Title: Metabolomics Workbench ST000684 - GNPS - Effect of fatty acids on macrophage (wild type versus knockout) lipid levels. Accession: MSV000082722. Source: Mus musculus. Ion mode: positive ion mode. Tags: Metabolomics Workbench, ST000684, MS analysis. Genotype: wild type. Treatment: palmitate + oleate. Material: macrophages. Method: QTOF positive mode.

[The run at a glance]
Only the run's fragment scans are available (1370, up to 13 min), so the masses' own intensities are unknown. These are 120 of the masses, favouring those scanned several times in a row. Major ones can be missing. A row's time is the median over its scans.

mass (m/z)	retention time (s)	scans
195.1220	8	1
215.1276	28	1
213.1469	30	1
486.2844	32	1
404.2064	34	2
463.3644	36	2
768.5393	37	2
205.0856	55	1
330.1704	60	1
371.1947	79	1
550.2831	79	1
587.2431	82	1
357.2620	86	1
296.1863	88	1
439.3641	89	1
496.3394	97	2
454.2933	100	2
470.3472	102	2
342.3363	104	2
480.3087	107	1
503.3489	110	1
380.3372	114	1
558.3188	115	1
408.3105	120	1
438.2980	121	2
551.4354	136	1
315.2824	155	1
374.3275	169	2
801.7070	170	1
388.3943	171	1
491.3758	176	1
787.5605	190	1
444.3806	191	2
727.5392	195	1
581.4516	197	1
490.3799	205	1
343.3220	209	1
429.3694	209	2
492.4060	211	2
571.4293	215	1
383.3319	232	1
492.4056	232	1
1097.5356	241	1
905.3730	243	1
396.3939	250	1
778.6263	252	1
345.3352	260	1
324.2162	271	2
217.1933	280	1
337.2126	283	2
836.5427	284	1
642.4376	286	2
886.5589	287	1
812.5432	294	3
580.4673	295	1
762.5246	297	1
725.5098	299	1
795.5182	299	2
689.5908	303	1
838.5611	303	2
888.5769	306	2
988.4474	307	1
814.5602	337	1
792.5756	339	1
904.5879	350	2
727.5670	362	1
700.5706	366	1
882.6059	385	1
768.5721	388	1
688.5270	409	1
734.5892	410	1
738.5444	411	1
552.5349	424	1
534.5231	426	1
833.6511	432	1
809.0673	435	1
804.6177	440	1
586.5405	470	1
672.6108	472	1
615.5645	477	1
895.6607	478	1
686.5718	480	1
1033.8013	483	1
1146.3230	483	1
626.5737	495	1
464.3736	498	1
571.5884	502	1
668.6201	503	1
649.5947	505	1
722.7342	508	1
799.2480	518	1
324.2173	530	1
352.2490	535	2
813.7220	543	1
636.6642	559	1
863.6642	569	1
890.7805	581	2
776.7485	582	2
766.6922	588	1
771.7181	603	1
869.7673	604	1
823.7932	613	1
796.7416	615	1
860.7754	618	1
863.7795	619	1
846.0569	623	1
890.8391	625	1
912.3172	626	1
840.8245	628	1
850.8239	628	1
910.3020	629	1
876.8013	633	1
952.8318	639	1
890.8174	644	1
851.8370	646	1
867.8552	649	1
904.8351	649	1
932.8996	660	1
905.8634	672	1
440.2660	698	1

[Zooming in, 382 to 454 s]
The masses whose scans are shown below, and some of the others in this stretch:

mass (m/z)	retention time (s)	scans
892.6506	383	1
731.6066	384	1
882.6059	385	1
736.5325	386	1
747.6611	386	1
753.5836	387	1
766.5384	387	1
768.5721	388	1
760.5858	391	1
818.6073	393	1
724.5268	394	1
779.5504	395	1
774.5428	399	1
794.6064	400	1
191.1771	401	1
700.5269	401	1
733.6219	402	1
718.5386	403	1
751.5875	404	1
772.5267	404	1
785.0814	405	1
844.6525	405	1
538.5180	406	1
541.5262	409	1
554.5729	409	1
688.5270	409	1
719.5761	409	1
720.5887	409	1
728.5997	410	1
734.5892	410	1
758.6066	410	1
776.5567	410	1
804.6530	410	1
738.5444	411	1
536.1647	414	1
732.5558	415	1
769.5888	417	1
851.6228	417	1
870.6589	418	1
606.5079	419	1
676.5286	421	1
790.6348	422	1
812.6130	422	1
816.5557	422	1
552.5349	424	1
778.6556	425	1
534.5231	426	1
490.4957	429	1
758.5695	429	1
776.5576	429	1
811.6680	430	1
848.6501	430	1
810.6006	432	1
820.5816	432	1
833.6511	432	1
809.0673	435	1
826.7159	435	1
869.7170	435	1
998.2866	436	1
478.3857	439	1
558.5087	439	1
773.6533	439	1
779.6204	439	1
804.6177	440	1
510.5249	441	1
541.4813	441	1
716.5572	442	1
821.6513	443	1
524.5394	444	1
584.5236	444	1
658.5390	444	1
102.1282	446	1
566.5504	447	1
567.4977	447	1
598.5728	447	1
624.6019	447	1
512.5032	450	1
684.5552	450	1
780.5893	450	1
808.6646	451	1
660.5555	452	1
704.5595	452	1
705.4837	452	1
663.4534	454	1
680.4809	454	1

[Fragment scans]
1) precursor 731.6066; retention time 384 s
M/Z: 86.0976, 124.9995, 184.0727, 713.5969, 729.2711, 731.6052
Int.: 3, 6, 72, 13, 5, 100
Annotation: Level 3: SM 36:1;O2 | C41H83N2O6P | [M+H]+. Only the total of carbons and double bonds is known.
Annotated peaks: 731.6052 C41H84N2O6P+ (precursor); 713.5969 C41H82N2O5P+ (H2O lost); 184.0727 C5H15NO4P+; 124.9995 C2H6O4P+

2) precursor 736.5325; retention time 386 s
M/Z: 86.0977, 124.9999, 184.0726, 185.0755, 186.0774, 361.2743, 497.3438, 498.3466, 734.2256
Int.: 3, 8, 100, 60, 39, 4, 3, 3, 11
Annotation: Ion C42H75NO7P+, likely [M+H]+ of C42H74NO7P; structure open.

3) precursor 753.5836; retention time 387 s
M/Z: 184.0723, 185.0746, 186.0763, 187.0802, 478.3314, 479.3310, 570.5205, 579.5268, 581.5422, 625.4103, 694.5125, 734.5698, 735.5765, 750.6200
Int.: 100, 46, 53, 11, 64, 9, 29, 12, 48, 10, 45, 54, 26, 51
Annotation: Comes out with scan 1, and the two masses fit one molecule, C41H83N2O6P, as [M+H]+ there and [M+Na]+ here. So this ion is probably C41H83N2NaO6P+.
Annotated peaks: 735.5765 C41H81N2NaO5P+ (H2O lost); 694.5125 C38H74NNaO6P+ (C3H9N lost); 478.3314 C24H49NO6P+

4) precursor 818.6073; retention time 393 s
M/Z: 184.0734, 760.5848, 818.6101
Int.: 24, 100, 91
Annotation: Tentative composition C48H85NO7P+. This scan alone may not settle the call.

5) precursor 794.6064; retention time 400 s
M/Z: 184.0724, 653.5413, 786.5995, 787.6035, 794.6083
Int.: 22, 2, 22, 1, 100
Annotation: Tentative composition C46H85NO7P+. Class: Glycerophospholipids. This scan alone may not settle the call.
Annotated peaks: 794.6083 C46H85NO7P+ (precursor); 184.0724 C5H15NO4P+

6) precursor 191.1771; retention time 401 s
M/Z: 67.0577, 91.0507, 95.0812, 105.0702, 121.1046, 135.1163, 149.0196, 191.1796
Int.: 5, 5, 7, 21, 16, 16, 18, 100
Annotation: Small ions: 135.1163 C10H15+.

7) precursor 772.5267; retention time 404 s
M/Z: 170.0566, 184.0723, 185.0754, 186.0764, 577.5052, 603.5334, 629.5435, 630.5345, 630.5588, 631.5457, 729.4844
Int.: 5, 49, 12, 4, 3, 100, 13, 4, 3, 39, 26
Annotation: Ion C43H76NNaO7P+, likely [M+Na]+ of C43H76NO7P; structure open. Class: Glycerophospholipids. This scan alone may not settle the call.
Annotated peaks: 729.4844 C41H71NaO7P+ (C2H5N lost)

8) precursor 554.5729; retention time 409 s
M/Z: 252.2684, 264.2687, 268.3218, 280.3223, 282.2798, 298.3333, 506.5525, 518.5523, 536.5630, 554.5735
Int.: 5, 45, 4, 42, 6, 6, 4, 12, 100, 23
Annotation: Precursor loses H2O to 536.5630, 2 H2O to 518.5523.

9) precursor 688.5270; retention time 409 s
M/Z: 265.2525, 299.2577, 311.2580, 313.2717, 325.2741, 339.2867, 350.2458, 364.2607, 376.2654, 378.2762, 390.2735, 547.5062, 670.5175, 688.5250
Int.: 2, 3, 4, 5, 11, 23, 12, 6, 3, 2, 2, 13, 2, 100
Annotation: Ion formula C38H75NO7P+; adduct and structure open. Class: Glycerophospholipids.
Annotated peaks: 688.5250 C38H75NO7P+ (precursor); 670.5175 C38H73NO6P+ (H2O lost); 547.5062 C36H67O3+ (C2H8NO4P lost); 378.2762 C19H41NO4P+; 376.2654 C26H34NO+; 325.2741 C20H37O3+; 313.2717 C19H37O3+; 311.2580 C19H35O3+; 299.2577 C18H35O3+; 265.2525 C18H33O+

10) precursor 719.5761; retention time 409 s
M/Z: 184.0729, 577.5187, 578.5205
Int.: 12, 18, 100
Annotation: Probably PC O-32:1, C40H80NO7P, as [M+H]+. What was isolated is the M+1 isotope of that ion.

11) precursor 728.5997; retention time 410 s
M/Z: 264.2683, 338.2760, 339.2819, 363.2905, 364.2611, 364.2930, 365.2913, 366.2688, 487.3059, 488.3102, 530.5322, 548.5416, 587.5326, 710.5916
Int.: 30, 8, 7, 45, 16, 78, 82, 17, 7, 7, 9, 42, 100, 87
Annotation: Ion formula C42H82NO8+; adduct and structure open. Class: Sphingolipids.
Annotated peaks: 710.5916 C42H80NO7+ (H2O lost); 548.5416 C36H70NO2+ (C6H12O6 lost); 530.5322 C36H68NO+ (C6H14O7 lost); 365.2913 C19H41O6+; 363.2905 C23H39O3+; 264.2683 C18H34N+

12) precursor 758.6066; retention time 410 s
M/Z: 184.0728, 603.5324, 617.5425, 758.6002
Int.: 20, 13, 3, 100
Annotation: Ion C43H85NO7P+, likely [M+H]+ of C43H84NO7P; structure open. Class: Glycerophospholipids.
Annotated peaks: 758.6002 C43H85NO7P+ (precursor); 603.5324 C39H71O4+; 184.0728 C5H15NO4P+

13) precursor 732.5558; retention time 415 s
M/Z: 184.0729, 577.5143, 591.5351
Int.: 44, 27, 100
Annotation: Tentative composition C40H79NO8P+. Class: Glycerophospholipids.
Annotated peaks: 591.5351 C38H71O4+ (C2H8NO4P lost); 184.0729 C5H15NO4P+

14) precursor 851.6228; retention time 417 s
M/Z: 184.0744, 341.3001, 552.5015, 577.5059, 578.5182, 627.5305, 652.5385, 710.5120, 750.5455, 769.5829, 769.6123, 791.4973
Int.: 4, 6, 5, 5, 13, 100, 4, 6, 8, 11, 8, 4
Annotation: Tentative composition C48H88N2O8P+. This ion alone may not settle the call.

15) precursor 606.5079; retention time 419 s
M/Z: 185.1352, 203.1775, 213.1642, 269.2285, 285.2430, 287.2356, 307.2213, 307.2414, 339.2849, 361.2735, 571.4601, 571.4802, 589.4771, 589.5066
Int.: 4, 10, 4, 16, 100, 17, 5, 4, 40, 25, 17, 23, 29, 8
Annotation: Tentative composition C37H68NO5+.
Annotated peaks: 361.2735 C23H37O3+; 287.2356 C20H31O+; 285.2430 C17H33O3+

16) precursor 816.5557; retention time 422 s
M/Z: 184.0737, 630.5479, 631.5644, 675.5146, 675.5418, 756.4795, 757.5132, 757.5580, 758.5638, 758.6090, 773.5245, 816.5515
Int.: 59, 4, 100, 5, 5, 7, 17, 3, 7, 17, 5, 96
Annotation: Tentative composition C45H80NNaO8P+. This ion alone may not settle the call.
Annotated peaks: 816.5515 C45H80NNaO8P+ (precursor); 675.5418 C40H77NaO4P+ (C5H3NO4 lost)

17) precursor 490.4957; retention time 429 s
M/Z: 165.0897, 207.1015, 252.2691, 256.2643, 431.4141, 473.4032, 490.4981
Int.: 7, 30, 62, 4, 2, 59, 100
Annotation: Tentative composition C33H64NO+. This ion alone may not settle the call.

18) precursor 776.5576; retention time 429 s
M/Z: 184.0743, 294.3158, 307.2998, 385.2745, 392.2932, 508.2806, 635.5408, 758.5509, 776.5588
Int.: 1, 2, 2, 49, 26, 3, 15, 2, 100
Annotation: Tentatively the lipid PE O-40:7 (C45H78NO7P, [M+H]+).
Annotated peaks: 776.5588 C45H79NO7P+ (precursor); 758.5509 C45H77NO6P+ (H2O lost); 635.5408 C43H71O3+ (C2H8NO4P lost); 508.2806 C27H43NO6P+; 385.2745 C25H37O3+

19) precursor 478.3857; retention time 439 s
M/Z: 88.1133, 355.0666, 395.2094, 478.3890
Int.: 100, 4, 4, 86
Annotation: Tentative composition C29H52NO4+. This scan alone may not settle the call.

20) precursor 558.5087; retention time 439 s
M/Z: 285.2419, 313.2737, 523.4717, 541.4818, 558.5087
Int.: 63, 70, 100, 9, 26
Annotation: The fragments point to diacylglycerol: DG 14:0_16:0, C33H64O5, [M+NH4]+.
Annotated peaks: 558.5087 C33H68NO5+ (precursor); 541.4818 C33H65O5+ (NH3 lost); 523.4717 C33H63O4+ (H2O + NH3 lost); 313.2737 C19H37O3+; 285.2419 C17H33O3+

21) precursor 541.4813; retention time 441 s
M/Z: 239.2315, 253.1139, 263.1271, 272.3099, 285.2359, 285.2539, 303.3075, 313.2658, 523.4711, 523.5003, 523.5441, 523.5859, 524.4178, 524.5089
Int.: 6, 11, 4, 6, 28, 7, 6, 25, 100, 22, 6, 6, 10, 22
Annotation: Elutes with scan 20, and the two masses fit one molecule, C33H64O5, as [M+NH4]+ there and [M+H]+ here. So this ion is probably C33H65O5+.

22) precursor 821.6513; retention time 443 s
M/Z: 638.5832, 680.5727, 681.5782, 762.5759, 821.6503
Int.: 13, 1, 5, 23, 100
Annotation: Probably SM 41:2;O2, C46H91N2O6P, as [M+Na]+.
Annotated peaks: 821.6503 C46H91N2NaO6P+ (precursor); 762.5759 C43H82NNaO6P+ (C3H9N lost)

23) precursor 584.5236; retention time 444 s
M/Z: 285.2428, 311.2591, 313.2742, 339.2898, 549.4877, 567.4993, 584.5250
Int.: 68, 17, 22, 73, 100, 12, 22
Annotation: Level 3: DG 14:0_18:1 | C35H66O5 | [M+NH4]+.
Annotated peaks: 584.5250 C35H70NO5+ (precursor); 567.4993 C35H67O5+ (NH3 lost); 549.4877 C35H65O4+ (H2O + NH3 lost); 339.2898 C21H39O3+; 313.2742 C19H37O3+; 311.2591 C19H35O3+; 285.2428 C17H33O3+

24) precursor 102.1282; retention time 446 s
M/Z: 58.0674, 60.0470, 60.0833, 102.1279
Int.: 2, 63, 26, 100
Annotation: Tentative composition C6H16N+.

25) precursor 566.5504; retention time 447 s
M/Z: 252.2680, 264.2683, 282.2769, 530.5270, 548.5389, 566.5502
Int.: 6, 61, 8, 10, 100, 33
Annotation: Lipid: Cer 18:1;O2/18:0 (C36H71NO3, [M+H]+). Double-bond positions are not determined.
Annotated peaks: 566.5502 C36H72NO3+ (precursor); 548.5389 C36H70NO2+ (H2O lost); 530.5270 C36H68NO+ (2 H2O lost); 264.2683 C18H34N+; 252.2680 C17H34N+

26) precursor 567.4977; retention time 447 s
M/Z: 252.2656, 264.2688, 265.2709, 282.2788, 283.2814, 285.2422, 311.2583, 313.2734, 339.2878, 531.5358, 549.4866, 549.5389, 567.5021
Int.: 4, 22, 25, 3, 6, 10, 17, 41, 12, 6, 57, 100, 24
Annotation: Appears at about the same time as scan 23, and the two masses fit one molecule, C35H66O5, as [M+NH4]+ there and [M+H]+ here. That would make the ion C35H67O5+.

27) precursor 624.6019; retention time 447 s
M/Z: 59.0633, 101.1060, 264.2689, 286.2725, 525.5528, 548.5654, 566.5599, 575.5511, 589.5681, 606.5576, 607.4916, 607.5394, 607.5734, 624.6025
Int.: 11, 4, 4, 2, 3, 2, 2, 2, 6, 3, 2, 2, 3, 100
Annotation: Precursor loses NH3 to 607.5734.

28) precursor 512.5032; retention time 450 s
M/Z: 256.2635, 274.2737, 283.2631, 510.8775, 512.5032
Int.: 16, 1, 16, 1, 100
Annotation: Ion formula C32H66NO3+; adduct and structure open. Class: Fatty Acyls.
Structure candidates for C32H65NO3 [M+H]+, most likely first: 2-[dodecyl(2-hydroxyethyl)amino]ethyl hexadecanoate, CCCCCCCCCCCCCCCC(=O)OCCN(CCO)CCCCCCCCCCCC, p=0.11; something else, p=0.89
Annotated peaks: 512.5032 C32H66NO3+ (precursor); 283.2631 C18H35O2+; 274.2737 C16H36NO2+; 256.2635 C16H34NO+

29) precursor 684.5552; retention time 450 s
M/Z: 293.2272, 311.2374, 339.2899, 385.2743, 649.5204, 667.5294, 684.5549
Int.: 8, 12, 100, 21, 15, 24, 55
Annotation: Fragments are those of a diacylglycerol. Mass fits DG 18:1_22:6, C43H70O5, as [M+NH4]+.
Annotated peaks: 684.5549 C43H74NO5+ (precursor); 667.5294 C43H71O5+ (NH3 lost); 649.5204 C43H69O4+ (H2O + NH3 lost); 385.2743 C25H37O3+; 339.2899 C21H39O3+; 311.2374 C22H31O+; 293.2272 C22H29+

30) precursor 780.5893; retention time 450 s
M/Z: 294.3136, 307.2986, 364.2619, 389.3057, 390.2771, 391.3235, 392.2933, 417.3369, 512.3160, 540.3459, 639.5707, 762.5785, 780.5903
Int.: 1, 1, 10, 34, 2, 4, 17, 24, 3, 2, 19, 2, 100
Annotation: Ion C45H83NO7P+, likely [M+H]+ of C45H82NO7P; structure open. Class: Glycerophospholipids.
Annotated peaks: 780.5903 C45H83NO7P+ (precursor); 762.5785 C45H81NO6P+ (H2O lost); 639.5707 C43H75O3+ (C2H8NO4P lost); 540.3459 C29H51NO6P+; 512.3160 C27H47NO6P+; 417.3369 C27H45O3+; 391.3235 C28H41N+•; 389.3057 C25H41O3+

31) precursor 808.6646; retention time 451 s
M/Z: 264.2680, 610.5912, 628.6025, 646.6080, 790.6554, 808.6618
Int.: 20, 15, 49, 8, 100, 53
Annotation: Ion C48H90NO8+, likely [M+H]+ of C48H89NO8; structure open. Class: Sphingolipids.
Annotated peaks: 808.6618 C48H90NO8+ (precursor); 790.6554 C48H88NO7+ (H2O lost); 628.6025 C42H78NO2+ (C6H12O6 lost); 610.5912 C42H76NO+ (C6H14O7 lost); 264.2680 C18H34N+

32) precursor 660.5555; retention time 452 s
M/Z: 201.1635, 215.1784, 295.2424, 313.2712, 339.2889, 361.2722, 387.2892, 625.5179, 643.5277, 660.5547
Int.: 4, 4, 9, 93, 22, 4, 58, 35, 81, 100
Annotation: DG 16:0_22:5, C41H70O5, [M+NH4]+; diacylglycerol by its class-specific fragments.
Annotated peaks: 660.5547 C41H74NO5+ (precursor); 643.5277 C41H71O5+ (NH3 lost); 625.5179 C41H69O4+ (H2O + NH3 lost); 387.2892 C25H39O3+; 361.2722 C23H37O3+; 339.2889 C21H39O3+; 295.2424 C22H31+; 215.1784 C16H23+; 201.1635 C15H21+

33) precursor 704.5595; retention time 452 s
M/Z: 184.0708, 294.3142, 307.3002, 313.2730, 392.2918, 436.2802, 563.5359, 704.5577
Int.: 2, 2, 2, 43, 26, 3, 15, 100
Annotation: Ion formula C39H79NO7P+; adduct and structure open. Class: Glycerophospholipids.
Annotated peaks: 704.5577 C39H79NO7P+ (precursor); 563.5359 C37H71O3+ (C2H8NO4P lost); 436.2802 C21H43NO6P+; 392.2918 C20H43NO4P+; 313.2730 C19H37O3+; 307.3002 C21H39O+

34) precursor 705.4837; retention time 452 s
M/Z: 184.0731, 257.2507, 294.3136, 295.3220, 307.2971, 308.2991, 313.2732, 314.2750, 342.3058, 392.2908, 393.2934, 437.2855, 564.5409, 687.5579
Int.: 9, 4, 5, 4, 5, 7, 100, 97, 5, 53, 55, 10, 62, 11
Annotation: Appears at about the same time as scan 29, and together they fit one molecule, C43H70O5, as [M+NH4]+ there and [M+K]+ here. The ion is then C43H70KO5+.
Annotated peaks: 393.2934 C26H42K+; 392.2908 C24H40O4+•; 313.2732 C19H37O3+

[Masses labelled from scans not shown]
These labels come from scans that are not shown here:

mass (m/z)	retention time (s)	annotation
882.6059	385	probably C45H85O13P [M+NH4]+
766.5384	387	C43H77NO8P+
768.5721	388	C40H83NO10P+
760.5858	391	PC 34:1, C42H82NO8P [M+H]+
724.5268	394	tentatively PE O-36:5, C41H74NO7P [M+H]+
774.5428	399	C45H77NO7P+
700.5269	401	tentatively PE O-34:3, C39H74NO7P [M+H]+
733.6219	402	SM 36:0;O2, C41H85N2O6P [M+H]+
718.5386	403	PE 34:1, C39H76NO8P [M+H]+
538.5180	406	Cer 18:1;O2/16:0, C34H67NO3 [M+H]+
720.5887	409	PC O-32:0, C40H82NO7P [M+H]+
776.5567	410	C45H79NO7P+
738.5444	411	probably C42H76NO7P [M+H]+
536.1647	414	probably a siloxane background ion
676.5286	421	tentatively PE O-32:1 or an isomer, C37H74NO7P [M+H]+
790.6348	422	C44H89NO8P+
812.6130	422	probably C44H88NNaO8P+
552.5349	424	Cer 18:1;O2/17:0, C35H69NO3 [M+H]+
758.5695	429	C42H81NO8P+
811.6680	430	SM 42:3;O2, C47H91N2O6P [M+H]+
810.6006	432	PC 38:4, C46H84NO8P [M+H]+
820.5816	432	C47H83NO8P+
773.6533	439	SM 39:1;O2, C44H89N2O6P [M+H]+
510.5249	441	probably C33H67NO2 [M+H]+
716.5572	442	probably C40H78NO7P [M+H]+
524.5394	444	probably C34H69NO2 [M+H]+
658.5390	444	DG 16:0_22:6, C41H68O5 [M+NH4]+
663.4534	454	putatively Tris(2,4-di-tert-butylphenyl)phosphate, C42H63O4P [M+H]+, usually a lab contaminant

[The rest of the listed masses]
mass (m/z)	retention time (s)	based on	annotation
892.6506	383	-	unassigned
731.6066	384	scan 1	SM 36:1;O2, C41H83N2O6P [M+H]+
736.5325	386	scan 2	probably C42H74NO7P [M+H]+
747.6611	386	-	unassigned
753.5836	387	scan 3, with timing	probably [M+Na]+ of the molecule that gives 731.6066 (SM 36:1;O2)
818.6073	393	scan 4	tentatively C48H85NO7P+
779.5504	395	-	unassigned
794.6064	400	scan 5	tentatively C46H85NO7P+
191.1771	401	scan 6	unassigned
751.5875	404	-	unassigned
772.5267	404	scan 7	probably C43H76NO7P [M+Na]+
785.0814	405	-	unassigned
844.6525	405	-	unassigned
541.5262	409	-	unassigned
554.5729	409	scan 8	unassigned
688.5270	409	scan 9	C38H75NO7P+
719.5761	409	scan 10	perhaps an isotope peak of C40H81NO7P+
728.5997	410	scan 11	C42H82NO8+
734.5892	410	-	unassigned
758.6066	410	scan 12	probably C43H84NO7P [M+H]+
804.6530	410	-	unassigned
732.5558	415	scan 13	tentatively C40H79NO8P+
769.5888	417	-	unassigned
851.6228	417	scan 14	tentatively C48H88N2O8P+
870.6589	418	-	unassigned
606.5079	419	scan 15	tentatively C37H68NO5+
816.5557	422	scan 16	tentatively C45H80NNaO8P+
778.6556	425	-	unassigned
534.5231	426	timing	probably [M+H-H2O]+ of the molecule that gives 552.5349 (Cer 18:1;O2/17:0)
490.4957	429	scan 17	tentatively C33H64NO+
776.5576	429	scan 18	tentatively PE O-40:7, C45H78NO7P [M+H]+
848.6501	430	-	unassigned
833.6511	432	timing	probably [M+Na]+ of the molecule that gives 811.6680 (SM 42:3;O2)
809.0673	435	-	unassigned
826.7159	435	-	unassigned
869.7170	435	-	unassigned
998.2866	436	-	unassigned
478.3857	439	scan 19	tentatively C29H52NO4+
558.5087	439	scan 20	DG 14:0_16:0, C33H64O5 [M+NH4]+
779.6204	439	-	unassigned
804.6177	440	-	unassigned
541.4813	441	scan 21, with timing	probably [M+H]+ of the molecule that gives 558.5087 (DG 14:0_16:0)
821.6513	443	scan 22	likely SM 41:2;O2, C46H91N2O6P [M+Na]+
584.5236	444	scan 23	DG 14:0_18:1, C35H66O5 [M+NH4]+
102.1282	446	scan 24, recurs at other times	tentatively C6H16N+ (perhaps background, or a peak's tail)
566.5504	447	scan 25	Cer 18:1;O2/18:0, C36H71NO3 [M+H]+
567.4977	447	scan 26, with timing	probably [M+H]+ of the molecule that gives 584.5236 (DG 14:0_18:1)
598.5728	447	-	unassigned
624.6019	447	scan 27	unassigned
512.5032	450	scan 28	C32H66NO3+
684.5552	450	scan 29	DG 18:1_22:6, C43H70O5 [M+NH4]+
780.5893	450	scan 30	probably C45H82NO7P [M+H]+
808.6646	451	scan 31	probably C48H89NO8 [M+H]+
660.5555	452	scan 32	DG 16:0_22:5, C41H70O5 [M+NH4]+
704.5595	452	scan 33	C39H79NO7P+
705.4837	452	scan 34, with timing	probably [M+K]+ of the molecule that gives 684.5552 (DG 18:1_22:6)
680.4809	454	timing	probably [M+NH4]+ of the molecule that gives 663.4534 (putatively Tris(2,4-di-tert-butylphenyl)phosphate), usually a lab contaminant

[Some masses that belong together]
- At 384 s, 2 masses probably come from one molecule, SM 36:1;O2 (C41H83N2O6P): 731.6066 [M+H]+ and 753.5836 [M+Na]+.
- At 424 s, 2 masses probably come from one molecule, Cer 18:1;O2/17:0 (C35H69NO3): 552.5349 [M+H]+ and 534.5231 [M+H-H2O]+.
- At 430 s, 2 masses probably come from one molecule, SM 42:3;O2 (C47H91N2O6P): 811.6680 [M+H]+ and 833.6511 [M+Na]+.
- At 439 s, 2 masses probably come from one molecule, DG 14:0_16:0 (C33H64O5): 558.5087 [M+NH4]+ and 541.4813 [M+H]+.
- At 444 s, 2 masses probably come from one molecule, DG 14:0_18:1 (C35H66O5): 584.5236 [M+NH4]+ and 567.4977 [M+H]+.
- At 450 s, 2 masses probably come from one molecule, DG 18:1_22:6 (C43H70O5): 684.5552 [M+NH4]+ and 705.4837 [M+K]+.
- At 454 s, 2 masses probably come from one molecule, putatively Tris(2,4-di-tert-butylphenyl)phosphate (C42H63O4P), usually a lab contaminant: 663.4534 [M+H]+ and 680.4809 [M+NH4]+.